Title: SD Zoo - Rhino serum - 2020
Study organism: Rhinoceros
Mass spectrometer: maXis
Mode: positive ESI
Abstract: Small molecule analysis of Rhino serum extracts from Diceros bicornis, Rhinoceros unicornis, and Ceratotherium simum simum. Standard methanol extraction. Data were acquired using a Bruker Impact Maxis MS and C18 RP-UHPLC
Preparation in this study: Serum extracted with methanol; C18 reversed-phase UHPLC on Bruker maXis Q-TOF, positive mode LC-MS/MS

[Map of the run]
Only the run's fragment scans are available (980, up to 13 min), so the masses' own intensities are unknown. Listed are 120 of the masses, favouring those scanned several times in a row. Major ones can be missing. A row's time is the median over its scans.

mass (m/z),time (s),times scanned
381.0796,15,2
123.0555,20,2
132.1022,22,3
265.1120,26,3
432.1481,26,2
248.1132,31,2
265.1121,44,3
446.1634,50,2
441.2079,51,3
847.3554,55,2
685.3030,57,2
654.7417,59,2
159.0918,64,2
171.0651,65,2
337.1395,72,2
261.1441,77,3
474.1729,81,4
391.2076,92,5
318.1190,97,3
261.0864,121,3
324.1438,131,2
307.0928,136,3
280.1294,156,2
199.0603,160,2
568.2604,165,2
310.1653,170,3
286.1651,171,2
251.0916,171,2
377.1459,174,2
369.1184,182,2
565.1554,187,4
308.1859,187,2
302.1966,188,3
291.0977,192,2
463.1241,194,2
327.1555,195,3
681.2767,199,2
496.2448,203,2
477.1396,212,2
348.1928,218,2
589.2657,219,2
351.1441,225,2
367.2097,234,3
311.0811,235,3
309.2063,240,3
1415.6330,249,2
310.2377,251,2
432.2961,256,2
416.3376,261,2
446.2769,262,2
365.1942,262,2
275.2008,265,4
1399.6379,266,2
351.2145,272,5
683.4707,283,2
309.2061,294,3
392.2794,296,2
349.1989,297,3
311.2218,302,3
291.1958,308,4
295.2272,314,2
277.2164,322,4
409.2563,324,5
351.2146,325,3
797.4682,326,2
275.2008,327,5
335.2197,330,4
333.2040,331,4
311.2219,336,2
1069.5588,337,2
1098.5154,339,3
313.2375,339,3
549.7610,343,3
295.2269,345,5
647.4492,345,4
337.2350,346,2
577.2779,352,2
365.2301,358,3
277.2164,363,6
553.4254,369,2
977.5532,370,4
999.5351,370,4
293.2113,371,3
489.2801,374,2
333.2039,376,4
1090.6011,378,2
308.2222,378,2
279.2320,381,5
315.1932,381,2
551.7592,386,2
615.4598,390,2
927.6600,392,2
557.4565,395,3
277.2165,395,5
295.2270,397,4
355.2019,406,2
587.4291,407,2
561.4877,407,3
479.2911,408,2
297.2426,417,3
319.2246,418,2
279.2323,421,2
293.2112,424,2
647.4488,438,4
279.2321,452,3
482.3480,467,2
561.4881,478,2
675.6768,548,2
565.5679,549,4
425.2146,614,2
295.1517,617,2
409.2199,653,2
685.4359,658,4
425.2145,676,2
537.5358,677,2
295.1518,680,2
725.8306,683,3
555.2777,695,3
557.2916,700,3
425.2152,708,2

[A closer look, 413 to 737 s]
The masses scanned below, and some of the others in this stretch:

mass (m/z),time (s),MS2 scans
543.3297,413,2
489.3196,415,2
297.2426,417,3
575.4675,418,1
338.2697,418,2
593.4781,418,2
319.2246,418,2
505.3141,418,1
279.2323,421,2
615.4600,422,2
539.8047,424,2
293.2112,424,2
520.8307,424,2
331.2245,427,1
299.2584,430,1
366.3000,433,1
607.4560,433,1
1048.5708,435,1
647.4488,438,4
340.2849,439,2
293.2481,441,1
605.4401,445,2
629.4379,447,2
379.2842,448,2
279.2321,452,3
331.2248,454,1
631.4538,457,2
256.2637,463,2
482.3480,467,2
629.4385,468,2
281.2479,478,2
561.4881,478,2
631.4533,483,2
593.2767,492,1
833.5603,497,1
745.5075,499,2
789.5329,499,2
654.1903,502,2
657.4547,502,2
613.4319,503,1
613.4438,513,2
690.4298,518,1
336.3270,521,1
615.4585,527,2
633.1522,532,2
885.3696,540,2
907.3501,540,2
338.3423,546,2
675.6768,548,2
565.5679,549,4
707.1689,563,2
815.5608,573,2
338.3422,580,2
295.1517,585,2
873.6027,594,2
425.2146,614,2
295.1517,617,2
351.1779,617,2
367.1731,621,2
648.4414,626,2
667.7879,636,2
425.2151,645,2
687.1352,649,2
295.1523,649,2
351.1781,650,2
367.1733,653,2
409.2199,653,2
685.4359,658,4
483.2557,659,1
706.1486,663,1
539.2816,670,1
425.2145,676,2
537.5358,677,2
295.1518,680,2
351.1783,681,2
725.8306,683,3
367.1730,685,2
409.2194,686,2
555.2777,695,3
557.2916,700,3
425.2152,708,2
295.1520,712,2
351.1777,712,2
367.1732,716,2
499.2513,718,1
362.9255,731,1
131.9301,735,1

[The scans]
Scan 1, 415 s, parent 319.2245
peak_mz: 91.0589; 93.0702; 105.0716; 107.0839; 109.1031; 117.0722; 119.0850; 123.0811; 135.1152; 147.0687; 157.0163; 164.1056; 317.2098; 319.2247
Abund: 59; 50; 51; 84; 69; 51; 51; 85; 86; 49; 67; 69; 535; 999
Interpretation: Best ion formula, uncertain: C18H32NaO3+.

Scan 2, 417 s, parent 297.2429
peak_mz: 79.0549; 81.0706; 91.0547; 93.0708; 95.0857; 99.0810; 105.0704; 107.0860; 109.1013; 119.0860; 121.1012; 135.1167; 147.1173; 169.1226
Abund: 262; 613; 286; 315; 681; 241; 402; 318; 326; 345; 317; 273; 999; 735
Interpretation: Composition C18H33O3+; not identified further. Possibly formed in the source.
Annotated peaks:
m/z 79.0549 C6H7+
m/z 81.0706 C6H9+
m/z 91.0547 C7H7+
m/z 93.0708 C7H9+
m/z 95.0857 C7H11+
m/z 99.0810 C6H11O+
m/z 105.0704 C8H9+
m/z 107.0860 C8H11+
m/z 109.1013 C8H13+
m/z 119.0860 C9H11+
m/z 121.1012 C9H13+
m/z 135.1167 C10H15+
m/z 147.1173 C11H15+
m/z 169.1226 C10H17O2+

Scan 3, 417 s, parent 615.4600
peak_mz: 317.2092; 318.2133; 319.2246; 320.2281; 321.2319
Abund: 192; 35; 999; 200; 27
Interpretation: Composition C36H64NaO6+; not identified further.
Annotated peaks:
m/z 317.2092 C18H30NaO3+
m/z 319.2246 C18H32NaO3+

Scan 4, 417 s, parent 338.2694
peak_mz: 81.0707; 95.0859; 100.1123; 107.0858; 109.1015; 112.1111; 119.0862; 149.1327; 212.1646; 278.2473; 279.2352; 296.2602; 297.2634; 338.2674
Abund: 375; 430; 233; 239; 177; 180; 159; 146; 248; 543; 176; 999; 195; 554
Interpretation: Losses from the precursor: C2H2O to 296.2602. By mass alone: 149.1327 C11H17+, 119.0862 C9H11+, 109.1015 C8H13+, 107.0858 C8H11+, 100.1123 C6H14N+, 95.0859 C7H11+. No confident formula. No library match.

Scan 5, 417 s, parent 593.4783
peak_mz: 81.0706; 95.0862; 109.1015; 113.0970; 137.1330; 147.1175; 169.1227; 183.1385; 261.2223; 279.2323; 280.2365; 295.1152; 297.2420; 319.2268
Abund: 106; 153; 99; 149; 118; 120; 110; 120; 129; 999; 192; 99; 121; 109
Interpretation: Composition C36H65O6+; not identified further. Likely class: Fatty Acyls.
Annotated peaks:
m/z 81.0706 C6H9+
m/z 95.0862 C7H11+
m/z 109.1015 C8H13+
m/z 113.0970 C7H13O+
m/z 137.1330 C10H17+
m/z 147.1175 C11H15+
m/z 169.1227 C10H17O2+
m/z 183.1385 C11H19O2+
m/z 261.2223 C18H29O+
m/z 279.2323 C18H31O2+
m/z 319.2268 C20H31O3+

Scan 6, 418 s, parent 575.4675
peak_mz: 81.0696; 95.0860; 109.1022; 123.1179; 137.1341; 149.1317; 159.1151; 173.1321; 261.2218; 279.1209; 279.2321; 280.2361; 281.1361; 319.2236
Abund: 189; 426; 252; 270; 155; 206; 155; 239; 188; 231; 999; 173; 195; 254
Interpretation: Composition C36H63O5+; not identified further. Another ion of the same compound would help confirm this.
Annotated peaks:
m/z 81.0696 C6H9+
m/z 95.0860 C7H11+
m/z 109.1022 C8H13+
m/z 123.1179 C9H15+
m/z 173.1321 C13H17+
m/z 261.2218 C18H29O+
m/z 279.2321 C18H31O2+

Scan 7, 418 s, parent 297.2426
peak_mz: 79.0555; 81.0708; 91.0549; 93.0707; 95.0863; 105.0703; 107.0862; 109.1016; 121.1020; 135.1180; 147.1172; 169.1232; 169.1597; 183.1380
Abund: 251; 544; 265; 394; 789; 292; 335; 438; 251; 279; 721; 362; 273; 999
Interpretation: Composition C18H33O3+; not identified further. Possibly formed in the source.
Annotated peaks:
m/z 81.0708 C6H9+
m/z 91.0549 C7H7+
m/z 93.0707 C7H9+
m/z 95.0863 C7H11+
m/z 105.0703 C8H9+
m/z 107.0862 C8H11+
m/z 109.1016 C8H13+
m/z 121.1020 C9H13+
m/z 135.1180 C10H15+
m/z 147.1172 C11H15+
m/z 169.1232 C10H17O2+
m/z 169.1597 C11H21O+
m/z 183.1380 C11H19O2+

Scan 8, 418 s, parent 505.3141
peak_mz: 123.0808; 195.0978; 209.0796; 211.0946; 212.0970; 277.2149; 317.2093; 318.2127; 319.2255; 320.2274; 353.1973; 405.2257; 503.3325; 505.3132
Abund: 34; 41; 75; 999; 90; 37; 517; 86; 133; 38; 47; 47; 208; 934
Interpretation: Best ion formula, uncertain: C27H46NaO7+.
Annotated peaks:
m/z 209.0796 C9H14NaO4+
m/z 211.0946 C9H16NaO4+
m/z 317.2093 C18H30NaO3+
m/z 319.2255 C18H32NaO3+
m/z 353.1973 C19H29O6+
m/z 405.2257 C21H34NaO6+
m/z 505.3132 precursor

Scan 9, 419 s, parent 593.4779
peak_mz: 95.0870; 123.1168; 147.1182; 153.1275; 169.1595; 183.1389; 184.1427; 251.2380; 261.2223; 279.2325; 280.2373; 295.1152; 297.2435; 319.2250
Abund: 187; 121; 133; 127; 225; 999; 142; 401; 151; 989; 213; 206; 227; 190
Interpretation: Composition C36H65O6+; not identified further.
Annotated peaks:
m/z 123.1168 C9H15+
m/z 147.1182 C11H15+
m/z 153.1275 C10H17O+
m/z 169.1595 C11H21O+
m/z 183.1389 C11H19O2+
m/z 251.2380 C17H31O+
m/z 261.2223 C18H29O+
m/z 279.2325 C18H31O2+
m/z 297.2435 C18H33O3+

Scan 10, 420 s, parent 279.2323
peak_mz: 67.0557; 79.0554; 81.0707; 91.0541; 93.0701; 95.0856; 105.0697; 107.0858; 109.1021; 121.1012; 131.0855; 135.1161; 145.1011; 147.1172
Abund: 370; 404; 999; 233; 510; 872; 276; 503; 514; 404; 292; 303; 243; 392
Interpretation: Composition C18H31O2+; not identified further. Likely class: Fatty Acyls. Possibly formed in the source.
Annotated peaks:
m/z 79.0554 C6H7+
m/z 81.0707 C6H9+
m/z 91.0541 C7H7+
m/z 93.0701 C7H9+
m/z 95.0856 C7H11+
m/z 105.0697 C8H9+
m/z 107.0858 C8H11+
m/z 109.1021 C8H13+
m/z 121.1012 C9H13+
m/z 131.0855 C10H11+
m/z 145.1011 C11H13+
m/z 147.1172 C11H15+

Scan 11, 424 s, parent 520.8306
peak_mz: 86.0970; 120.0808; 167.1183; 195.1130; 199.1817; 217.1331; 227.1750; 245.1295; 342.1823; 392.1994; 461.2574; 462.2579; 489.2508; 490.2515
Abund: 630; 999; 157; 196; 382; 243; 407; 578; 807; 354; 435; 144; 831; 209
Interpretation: By mass alone: 167.1183 C9H15N2O+, 120.0808 C8H10N+, 86.0970 C5H12N+. No confident formula. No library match.

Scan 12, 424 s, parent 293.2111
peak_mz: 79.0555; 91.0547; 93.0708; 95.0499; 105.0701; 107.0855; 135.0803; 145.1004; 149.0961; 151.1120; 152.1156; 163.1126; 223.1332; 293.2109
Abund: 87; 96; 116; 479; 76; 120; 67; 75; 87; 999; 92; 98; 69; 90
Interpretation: Composition C18H29O3+; not identified further.
Annotated peaks:
m/z 79.0555 C6H7+
m/z 91.0547 C7H7+
m/z 93.0708 C7H9+
m/z 95.0499 C6H7O+
m/z 105.0701 C8H9+
m/z 107.0855 C8H11+
m/z 135.0803 C9H11O+
m/z 149.0961 C10H13O+
m/z 151.1120 C10H15O+
m/z 163.1126 C11H15O+
m/z 223.1332 C13H19O3+ (loss of C5H10)
m/z 293.2109 precursor

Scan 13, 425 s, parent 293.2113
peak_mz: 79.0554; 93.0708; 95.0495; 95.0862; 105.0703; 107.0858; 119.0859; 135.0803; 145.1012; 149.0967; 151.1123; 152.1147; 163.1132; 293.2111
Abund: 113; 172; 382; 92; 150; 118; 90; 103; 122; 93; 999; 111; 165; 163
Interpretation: Composition C18H29O3+; not identified further.
Annotated peaks:
m/z 79.0554 C6H7+
m/z 93.0708 C7H9+
m/z 95.0495 C6H7O+
m/z 95.0862 C7H11+
m/z 105.0703 C8H9+
m/z 107.0858 C8H11+
m/z 119.0859 C9H11+
m/z 135.0803 C9H11O+
m/z 145.1012 C11H13+
m/z 149.0967 C10H13O+
m/z 151.1123 C10H15O+
m/z 163.1132 C11H15O+
m/z 293.2111 precursor

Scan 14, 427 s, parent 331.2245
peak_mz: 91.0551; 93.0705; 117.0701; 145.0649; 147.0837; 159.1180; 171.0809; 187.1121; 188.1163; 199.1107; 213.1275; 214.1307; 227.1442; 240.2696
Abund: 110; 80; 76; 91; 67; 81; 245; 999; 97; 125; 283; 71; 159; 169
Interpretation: By mass alone: 117.0701 C9H9+, 93.0705 C7H9+. No confident formula. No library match.

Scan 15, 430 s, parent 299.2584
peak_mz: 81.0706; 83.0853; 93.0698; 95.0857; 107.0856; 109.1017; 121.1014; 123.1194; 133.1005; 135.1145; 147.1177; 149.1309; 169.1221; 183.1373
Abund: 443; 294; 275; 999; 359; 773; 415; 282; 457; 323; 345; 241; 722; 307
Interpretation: Composition C18H35O3+; not identified further.
Annotated peaks:
m/z 81.0706 C6H9+
m/z 83.0853 C6H11+
m/z 93.0698 C7H9+
m/z 95.0857 C7H11+
m/z 107.0856 C8H11+
m/z 109.1017 C8H13+
m/z 121.1014 C9H13+
m/z 147.1177 C11H15+
m/z 169.1221 C10H17O2+

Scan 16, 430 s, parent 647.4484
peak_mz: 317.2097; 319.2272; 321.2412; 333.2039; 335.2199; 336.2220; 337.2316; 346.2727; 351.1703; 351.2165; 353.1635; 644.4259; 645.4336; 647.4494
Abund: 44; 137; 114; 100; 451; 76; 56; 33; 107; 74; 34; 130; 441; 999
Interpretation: Best ion formula, uncertain: C36H64NaO8+. The call may need more than this one scan.

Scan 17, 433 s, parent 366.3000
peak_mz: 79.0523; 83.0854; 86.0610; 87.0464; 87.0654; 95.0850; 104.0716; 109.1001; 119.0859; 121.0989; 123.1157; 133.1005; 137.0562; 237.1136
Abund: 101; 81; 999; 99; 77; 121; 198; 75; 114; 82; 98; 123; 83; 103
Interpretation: Lipid FA 18:2 amide of gamma-aminobutyric acid (C22H39NO3, [M+H]+); chains and positions are not fixed.
Annotated peaks:
m/z 83.0854 C6H11+
m/z 86.0610 C4H8NO+
m/z 95.0850 C7H11+
m/z 104.0716 C4H10NO2+
m/z 119.0859 C9H11+

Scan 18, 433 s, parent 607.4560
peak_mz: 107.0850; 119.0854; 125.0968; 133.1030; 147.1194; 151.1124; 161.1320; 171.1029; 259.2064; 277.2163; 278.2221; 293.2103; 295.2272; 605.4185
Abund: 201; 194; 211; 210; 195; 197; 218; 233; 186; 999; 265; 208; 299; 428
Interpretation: By mass alone: 151.1124 C10H15O+, 125.0968 C8H13O+, 119.0854 C9H11+. No confident formula. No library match.

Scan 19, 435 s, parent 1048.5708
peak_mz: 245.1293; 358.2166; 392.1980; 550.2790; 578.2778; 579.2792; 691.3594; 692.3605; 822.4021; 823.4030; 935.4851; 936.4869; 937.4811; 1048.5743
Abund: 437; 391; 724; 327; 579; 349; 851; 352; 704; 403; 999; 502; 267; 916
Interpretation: [M+H]+ of C57H77N9O8S; a weak lead is CCC(C)C1NC(=O)C(Cc2c[nH]c3ccccc23)NC(=O)C(Cc2ccccc2)NC(=O)C(Cc2ccccc2)NC(=O)C2CCCN2C(=O)C(CC(C)C)NC(=O)C(CC(C)C)NC(=O)C(CCSC)NC1=O or something close to it. Likely class: Carboxylic acids and derivatives.
Annotated peaks:
m/z 935.4851 C51H67N8O7S+
m/z 936.4869 C55H66N7O5S+
m/z 937.4811 C54H65N8O5S+
m/z 1048.5743 precursor
Ranked candidates for C57H77N9O8S [M+H]+:
CCC(C)C1NC(=O)C(Cc2c[nH]c3ccccc23)NC(=O)C(Cc2ccccc2)NC(=O)C(Cc2ccccc2)NC(=O)C2CCCN2C(=O)C(CC(C)C)NC(=O)C(CC(C)C)NC(=O)C(CCSC)NC1=O 18%
CCC(C)C1NC(=O)C(Cc2c[nH]c3ccccc23)NC(=O)C(Cc2ccccc2)NC(=O)C(Cc2ccccc2)NC(=O)C2CCCN2C(=O)C(C(C)CC)NC(=O)C(C(C)CC)NC(=O)C(CCSC)NC1=O (in silico) 8%
other 74%

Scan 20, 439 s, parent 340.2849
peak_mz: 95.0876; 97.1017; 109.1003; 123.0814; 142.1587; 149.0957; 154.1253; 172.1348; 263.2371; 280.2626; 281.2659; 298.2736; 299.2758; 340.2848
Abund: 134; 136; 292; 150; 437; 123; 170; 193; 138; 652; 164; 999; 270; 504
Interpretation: Composition C20H38NO3+; not identified further. This scan alone may not settle the call.

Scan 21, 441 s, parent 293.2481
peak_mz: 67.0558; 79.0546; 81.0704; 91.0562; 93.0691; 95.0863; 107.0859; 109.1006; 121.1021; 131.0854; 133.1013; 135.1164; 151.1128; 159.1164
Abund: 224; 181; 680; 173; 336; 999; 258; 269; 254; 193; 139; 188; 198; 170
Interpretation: Tentatively the lipid FA 18:3 methyl ester (C19H32O2, [M+H]+).
Annotated peaks:
m/z 79.0546 C6H7+
m/z 81.0704 C6H9+
m/z 95.0863 C7H11+
m/z 107.0859 C8H11+
m/z 109.1006 C8H13+
m/z 121.1021 C9H13+
m/z 131.0854 C10H11+
m/z 133.1013 C10H13+
m/z 135.1164 C10H15+
m/z 151.1128 C10H15O+
m/z 159.1164 C12H15+

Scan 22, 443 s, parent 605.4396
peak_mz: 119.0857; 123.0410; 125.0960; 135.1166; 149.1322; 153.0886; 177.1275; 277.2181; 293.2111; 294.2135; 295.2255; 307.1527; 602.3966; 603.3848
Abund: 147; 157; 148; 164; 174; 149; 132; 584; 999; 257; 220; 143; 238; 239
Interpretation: By mass alone: 125.0960 C8H13O+, 119.0857 C9H11+. No confident formula. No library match.

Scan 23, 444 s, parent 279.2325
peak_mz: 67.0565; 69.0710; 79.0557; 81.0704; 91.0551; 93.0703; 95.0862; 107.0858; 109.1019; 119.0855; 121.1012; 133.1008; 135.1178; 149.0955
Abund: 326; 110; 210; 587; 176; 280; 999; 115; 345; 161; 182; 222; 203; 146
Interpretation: Composition C18H31O2+; not identified further. Likely class: Fatty Acyls.
Annotated peaks:
m/z 69.0710 C5H9+
m/z 81.0704 C6H9+
m/z 91.0551 C7H7+
m/z 93.0703 C7H9+
m/z 95.0862 C7H11+
m/z 107.0858 C8H11+
m/z 109.1019 C8H13+
m/z 119.0855 C9H11+
m/z 121.1012 C9H13+
m/z 133.1008 C10H13+
m/z 135.1178 C10H15+

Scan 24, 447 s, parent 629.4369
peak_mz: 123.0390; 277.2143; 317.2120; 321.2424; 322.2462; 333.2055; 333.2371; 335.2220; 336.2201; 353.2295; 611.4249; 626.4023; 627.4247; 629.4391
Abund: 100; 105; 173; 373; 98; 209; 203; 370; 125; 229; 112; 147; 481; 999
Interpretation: Best ion formula, uncertain: C36H62NaO7+. The call may need more than this one scan.

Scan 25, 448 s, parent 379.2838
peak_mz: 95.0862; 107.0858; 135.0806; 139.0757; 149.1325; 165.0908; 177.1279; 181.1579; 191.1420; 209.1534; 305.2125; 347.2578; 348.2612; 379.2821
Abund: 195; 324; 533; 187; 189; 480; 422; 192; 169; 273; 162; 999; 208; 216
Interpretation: Composition C23H39O4+; not identified further.
Annotated peaks:
m/z 95.0862 C7H11+
m/z 107.0858 C8H11+
m/z 135.0806 C9H11O+
m/z 139.0757 C8H11O2+
m/z 149.1325 C11H17+
m/z 165.0908 C10H13O2+
m/z 177.1279 C12H17O+
m/z 209.1534 C13H21O2+
m/z 305.2125 C19H29O3+ (loss of C4H10O)
m/z 379.2821 precursor

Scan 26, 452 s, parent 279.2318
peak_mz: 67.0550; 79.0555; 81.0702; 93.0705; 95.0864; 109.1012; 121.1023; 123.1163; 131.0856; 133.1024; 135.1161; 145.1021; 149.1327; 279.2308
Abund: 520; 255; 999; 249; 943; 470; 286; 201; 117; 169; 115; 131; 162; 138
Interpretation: Composition C18H31O2+; not identified further. Likely class: Fatty Acyls.
Annotated peaks:
m/z 67.0550 C5H7+
m/z 79.0555 C6H7+
m/z 81.0702 C6H9+
m/z 93.0705 C7H9+
m/z 95.0864 C7H11+
m/z 109.1012 C8H13+
m/z 121.1023 C9H13+
m/z 123.1163 C9H15+
m/z 131.0856 C10H11+
m/z 133.1024 C10H13+
m/z 145.1021 C11H13+
m/z 149.1327 C11H17+
m/z 279.2308 precursor

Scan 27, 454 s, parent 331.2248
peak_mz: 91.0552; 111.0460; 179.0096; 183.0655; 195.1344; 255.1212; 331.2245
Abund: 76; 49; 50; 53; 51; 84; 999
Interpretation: Composition C19H32NaO3+; not identified further. Another ion of the same compound would help confirm this.

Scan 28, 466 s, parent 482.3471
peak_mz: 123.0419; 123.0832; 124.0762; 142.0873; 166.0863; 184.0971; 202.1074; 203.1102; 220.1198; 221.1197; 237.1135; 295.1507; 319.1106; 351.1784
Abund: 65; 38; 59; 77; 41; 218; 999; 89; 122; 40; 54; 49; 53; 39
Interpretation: Likely formula C27H47NO6 ([M+H]+, ion C27H48NO6+).
Annotated peaks:
m/z 124.0762 C7H10NO+
m/z 142.0873 C7H12NO2+
m/z 166.0863 C9H12NO2+
m/z 184.0971 C9H14NO3+
m/z 202.1074 C9H16NO4+
m/z 237.1135 C13H17O4+

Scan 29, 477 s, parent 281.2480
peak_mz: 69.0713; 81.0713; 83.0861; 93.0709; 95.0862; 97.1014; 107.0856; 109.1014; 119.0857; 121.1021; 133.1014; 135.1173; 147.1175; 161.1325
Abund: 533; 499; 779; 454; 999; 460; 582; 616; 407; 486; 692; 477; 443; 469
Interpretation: Composition C18H33O2+; not identified further. Likely class: Fatty Acyls.
Annotated peaks:
m/z 83.0861 C6H11+
m/z 93.0709 C7H9+
m/z 95.0862 C7H11+
m/z 97.1014 C7H13+
m/z 107.0856 C8H11+
m/z 109.1014 C8H13+
m/z 119.0857 C9H11+
m/z 121.1021 C9H13+
m/z 133.1014 C10H13+
m/z 135.1173 C10H15+
m/z 147.1175 C11H15+

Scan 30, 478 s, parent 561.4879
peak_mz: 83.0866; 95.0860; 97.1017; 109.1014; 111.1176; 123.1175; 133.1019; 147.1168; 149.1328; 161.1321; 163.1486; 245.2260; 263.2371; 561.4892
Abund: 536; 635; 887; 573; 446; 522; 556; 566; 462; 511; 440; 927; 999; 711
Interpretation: Composition C36H65O4+; not identified further. Likely class: Fatty Acyls.
Annotated peaks:
m/z 83.0866 C6H11+
m/z 95.0860 C7H11+
m/z 97.1017 C7H13+
m/z 109.1014 C8H13+
m/z 111.1176 C8H15+
m/z 123.1175 C9H15+
m/z 133.1019 C10H13+
m/z 147.1168 C11H15+
m/z 149.1328 C11H17+
m/z 161.1321 C12H17+
m/z 163.1486 C12H19+
m/z 263.2371 C18H31O+
m/z 561.4892 precursor

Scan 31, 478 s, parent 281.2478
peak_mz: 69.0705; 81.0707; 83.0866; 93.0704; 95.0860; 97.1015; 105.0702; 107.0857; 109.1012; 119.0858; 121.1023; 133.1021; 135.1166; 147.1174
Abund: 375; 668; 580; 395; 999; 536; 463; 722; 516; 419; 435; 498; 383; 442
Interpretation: Composition C18H33O2+; not identified further. Likely class: Fatty Acyls.
Annotated peaks:
m/z 69.0705 C5H9+
m/z 81.0707 C6H9+
m/z 83.0866 C6H11+
m/z 93.0704 C7H9+
m/z 95.0860 C7H11+
m/z 97.1015 C7H13+
m/z 105.0702 C8H9+
m/z 107.0857 C8H11+
m/z 109.1012 C8H13+
m/z 119.0858 C9H11+
m/z 121.1023 C9H13+
m/z 133.1021 C10H13+
m/z 135.1166 C10H15+
m/z 147.1174 C11H15+

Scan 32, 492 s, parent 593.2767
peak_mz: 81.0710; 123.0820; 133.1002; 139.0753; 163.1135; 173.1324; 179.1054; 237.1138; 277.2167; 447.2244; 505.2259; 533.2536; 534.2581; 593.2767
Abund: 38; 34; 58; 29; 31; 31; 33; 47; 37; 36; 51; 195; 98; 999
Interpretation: No confident formula. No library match.

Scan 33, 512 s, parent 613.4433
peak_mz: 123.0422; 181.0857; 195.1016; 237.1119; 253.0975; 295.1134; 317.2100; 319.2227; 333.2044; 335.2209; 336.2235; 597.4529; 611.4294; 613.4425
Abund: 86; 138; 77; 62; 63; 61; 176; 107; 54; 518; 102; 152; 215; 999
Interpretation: No confident formula. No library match.

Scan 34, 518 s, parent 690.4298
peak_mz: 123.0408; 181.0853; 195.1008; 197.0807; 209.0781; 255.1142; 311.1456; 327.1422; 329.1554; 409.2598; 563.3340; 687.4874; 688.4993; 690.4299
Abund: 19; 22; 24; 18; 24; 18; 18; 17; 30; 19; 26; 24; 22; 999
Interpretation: Best ion formula, uncertain: C35H61N3NaO9+. Likely class: Peptidomimetics.
Annotated peaks:
m/z 123.0408 C2H7N2O4+
m/z 181.0853 C8H11N3O2+•
m/z 195.1008 C9H13N3O2+•
m/z 197.0807 C10H13O4+
m/z 255.1142 C15H15N2O2+
m/z 311.1456 C11H23N2O8+
m/z 327.1422 C14H24NaO7+
m/z 329.1554 C23H21O2+
m/z 409.2598 C23H37O6+
m/z 563.3340 C30H47N2O8+
m/z 690.4299 precursor
Ranked candidates for C35H61N3O9 [M+Na]+:
Enniatin A1, CCC(C)C1C(=O)OC(C(C)C)C(=O)N(C)C(C(C)CC)C(=O)OC(C(C)C)C(=O)N(C)C(C(C)C)C(=O)OC(C(C)C)C(=O)N1C 20%
Enniatin I, CCC(C)C1OC(=O)C(C(C)C)N(C)C(=O)C(C(C)C)OC(=O)C(C(C)C)N(C)C(=O)C(C(C)CC)OC(=O)C(C(C)C)N(C)C1=O 6%
other 74%

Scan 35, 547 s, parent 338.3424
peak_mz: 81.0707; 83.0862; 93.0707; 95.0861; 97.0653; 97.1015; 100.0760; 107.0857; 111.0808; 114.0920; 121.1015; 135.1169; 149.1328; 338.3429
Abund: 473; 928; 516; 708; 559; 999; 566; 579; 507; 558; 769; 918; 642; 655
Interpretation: Composition C22H44NO+; not identified further. Likely class: Fatty Acyls.
Annotated peaks:
m/z 81.0707 C6H9+
m/z 83.0862 C6H11+
m/z 93.0707 C7H9+
m/z 95.0861 C7H11+
m/z 97.0653 C6H9O+
m/z 97.1015 C7H13+
m/z 100.0760 C5H10NO+
m/z 107.0857 C8H11+
m/z 111.0808 C7H11O+
m/z 114.0920 C6H12NO+
m/z 121.1015 C9H13+
m/z 135.1169 C10H15+
m/z 149.1328 C11H17+
m/z 338.3429 precursor

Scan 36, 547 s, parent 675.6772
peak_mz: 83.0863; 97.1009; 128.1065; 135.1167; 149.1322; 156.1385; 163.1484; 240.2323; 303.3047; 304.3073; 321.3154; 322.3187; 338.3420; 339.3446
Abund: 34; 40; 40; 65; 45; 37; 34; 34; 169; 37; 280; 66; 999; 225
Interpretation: Composition C44H87N2O2+; not identified further. Likely class: Fatty Acyls.
Annotated peaks:
m/z 97.1009 C7H13+
m/z 135.1167 C10H15+
m/z 149.1322 C11H17+
m/z 303.3047 C22H39+
m/z 321.3154 C22H41O+
m/z 338.3420 C22H44NO+

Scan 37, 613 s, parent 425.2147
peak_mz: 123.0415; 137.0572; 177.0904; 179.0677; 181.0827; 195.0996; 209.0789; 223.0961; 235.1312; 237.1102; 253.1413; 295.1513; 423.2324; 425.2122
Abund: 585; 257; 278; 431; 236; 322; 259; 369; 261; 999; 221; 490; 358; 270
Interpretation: Likely formula C20H34O8 ([M+Na]+, ion C20H34NaO8+).
Annotated peaks:
m/z 123.0415 C5H8NaO2+
m/z 137.0572 C6H10NaO2+
m/z 179.0677 C8H12NaO3+
m/z 195.0996 C9H16NaO3+
m/z 209.0789 C9H14NaO4+
m/z 235.1312 C12H20NaO3+
m/z 237.1102 C11H18NaO4+
m/z 253.1413 C12H22NaO4+
m/z 425.2122 precursor

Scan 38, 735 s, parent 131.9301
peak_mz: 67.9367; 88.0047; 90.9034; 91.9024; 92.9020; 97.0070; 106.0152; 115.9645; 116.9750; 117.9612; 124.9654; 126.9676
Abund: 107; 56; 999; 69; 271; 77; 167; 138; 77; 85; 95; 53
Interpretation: Likely inorganic or metal-containing ion.

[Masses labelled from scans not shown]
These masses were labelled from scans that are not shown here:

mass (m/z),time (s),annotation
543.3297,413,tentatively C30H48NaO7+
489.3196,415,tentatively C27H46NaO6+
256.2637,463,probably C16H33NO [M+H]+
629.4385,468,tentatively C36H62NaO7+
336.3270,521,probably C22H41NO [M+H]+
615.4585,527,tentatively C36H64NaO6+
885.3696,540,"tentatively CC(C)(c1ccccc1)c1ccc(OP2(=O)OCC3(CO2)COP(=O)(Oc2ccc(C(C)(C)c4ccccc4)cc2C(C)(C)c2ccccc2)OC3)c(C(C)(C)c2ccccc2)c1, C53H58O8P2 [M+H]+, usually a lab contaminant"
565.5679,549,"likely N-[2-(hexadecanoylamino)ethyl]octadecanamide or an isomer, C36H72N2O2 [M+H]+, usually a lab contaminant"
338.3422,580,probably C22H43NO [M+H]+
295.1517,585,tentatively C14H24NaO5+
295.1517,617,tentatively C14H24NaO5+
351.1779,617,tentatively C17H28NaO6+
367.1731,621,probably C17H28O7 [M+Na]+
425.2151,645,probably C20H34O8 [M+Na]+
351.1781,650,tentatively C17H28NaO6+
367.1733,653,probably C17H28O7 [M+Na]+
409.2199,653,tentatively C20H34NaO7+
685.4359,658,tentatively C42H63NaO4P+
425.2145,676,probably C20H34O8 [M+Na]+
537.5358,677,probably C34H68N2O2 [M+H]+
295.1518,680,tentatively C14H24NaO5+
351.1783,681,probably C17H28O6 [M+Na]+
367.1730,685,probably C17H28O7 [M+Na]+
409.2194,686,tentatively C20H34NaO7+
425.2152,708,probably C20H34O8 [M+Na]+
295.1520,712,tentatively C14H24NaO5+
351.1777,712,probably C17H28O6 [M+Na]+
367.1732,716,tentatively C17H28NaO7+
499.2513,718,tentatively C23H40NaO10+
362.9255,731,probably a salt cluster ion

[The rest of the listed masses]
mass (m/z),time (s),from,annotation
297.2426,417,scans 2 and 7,C18H33O3+
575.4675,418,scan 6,probably C36H63O5+
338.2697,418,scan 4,unknown
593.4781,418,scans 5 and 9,C36H65O6+
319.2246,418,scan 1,tentatively C18H32NaO3+
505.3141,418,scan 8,tentatively C27H46NaO7+
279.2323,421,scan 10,C18H31O2+
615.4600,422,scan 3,C36H64NaO6+
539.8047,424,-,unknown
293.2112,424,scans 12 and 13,C18H29O3+
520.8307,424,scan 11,unknown
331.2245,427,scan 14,unknown
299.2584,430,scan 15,C18H35O3+
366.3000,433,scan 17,"FA 18:2 amide of gamma-aminobutyric acid, C22H39NO3 [M+H]+"
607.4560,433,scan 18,unknown
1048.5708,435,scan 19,"tentatively CCC(C)C1NC(=O)C(Cc2c[nH]c3ccccc23)NC(=O)C(Cc2ccccc2)NC(=O)C(Cc2ccccc2)NC(=O)C2CCCN2C(=O)C(CC(C)C)NC(=O)C(CC(C)C)NC(=O)C(CCSC)NC1=O or an isomer, C57H77N9O8S [M+H]+"
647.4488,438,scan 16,tentatively C36H64NaO8+
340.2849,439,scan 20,probably C20H38NO3+
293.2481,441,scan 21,"tentatively FA 18:3 methyl ester, C19H32O2 [M+H]+"
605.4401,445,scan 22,unknown
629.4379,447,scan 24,tentatively C36H62NaO7+
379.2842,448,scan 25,C23H39O4+
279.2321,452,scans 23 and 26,C18H31O2+
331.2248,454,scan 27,probably C19H32NaO3+
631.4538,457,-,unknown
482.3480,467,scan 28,probably C27H47NO6 [M+H]+
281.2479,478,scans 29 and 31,C18H33O2+
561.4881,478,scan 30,C36H65O4+
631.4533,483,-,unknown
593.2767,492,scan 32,unknown
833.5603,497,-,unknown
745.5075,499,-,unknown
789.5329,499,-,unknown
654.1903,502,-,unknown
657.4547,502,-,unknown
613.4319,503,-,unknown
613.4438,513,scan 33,unknown
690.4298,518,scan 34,tentatively C35H61N3NaO9+
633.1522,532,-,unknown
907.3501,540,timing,"probably [M+Na]+ of the molecule that gives 885.3696 (C53H58O8P2), usually a lab contaminant"
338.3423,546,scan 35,C22H44NO+
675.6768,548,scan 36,C44H87N2O2+
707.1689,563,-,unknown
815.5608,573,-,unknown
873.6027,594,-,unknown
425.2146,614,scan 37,probably C20H34O8 [M+Na]+
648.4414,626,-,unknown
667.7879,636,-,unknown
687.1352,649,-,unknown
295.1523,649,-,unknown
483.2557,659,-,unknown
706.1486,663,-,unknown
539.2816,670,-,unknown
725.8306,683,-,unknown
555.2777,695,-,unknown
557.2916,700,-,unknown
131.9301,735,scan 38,probably an inorganic or metal-containing ion

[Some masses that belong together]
- At 540 s, 2 masses probably come from one molecule, tentatively CC(C)(c1ccccc1)c1ccc(OP2(=O)OCC3(CO2)COP(=O)(Oc2ccc(C(C)(C)c4ccccc4)cc2C(C)(C)c2ccccc2)OC3)c(C(C)(C)c2ccccc2)c1 (C53H58O8P2), usually a lab contaminant: 885.3696 [M+H]+ and 907.3501 [M+Na]+.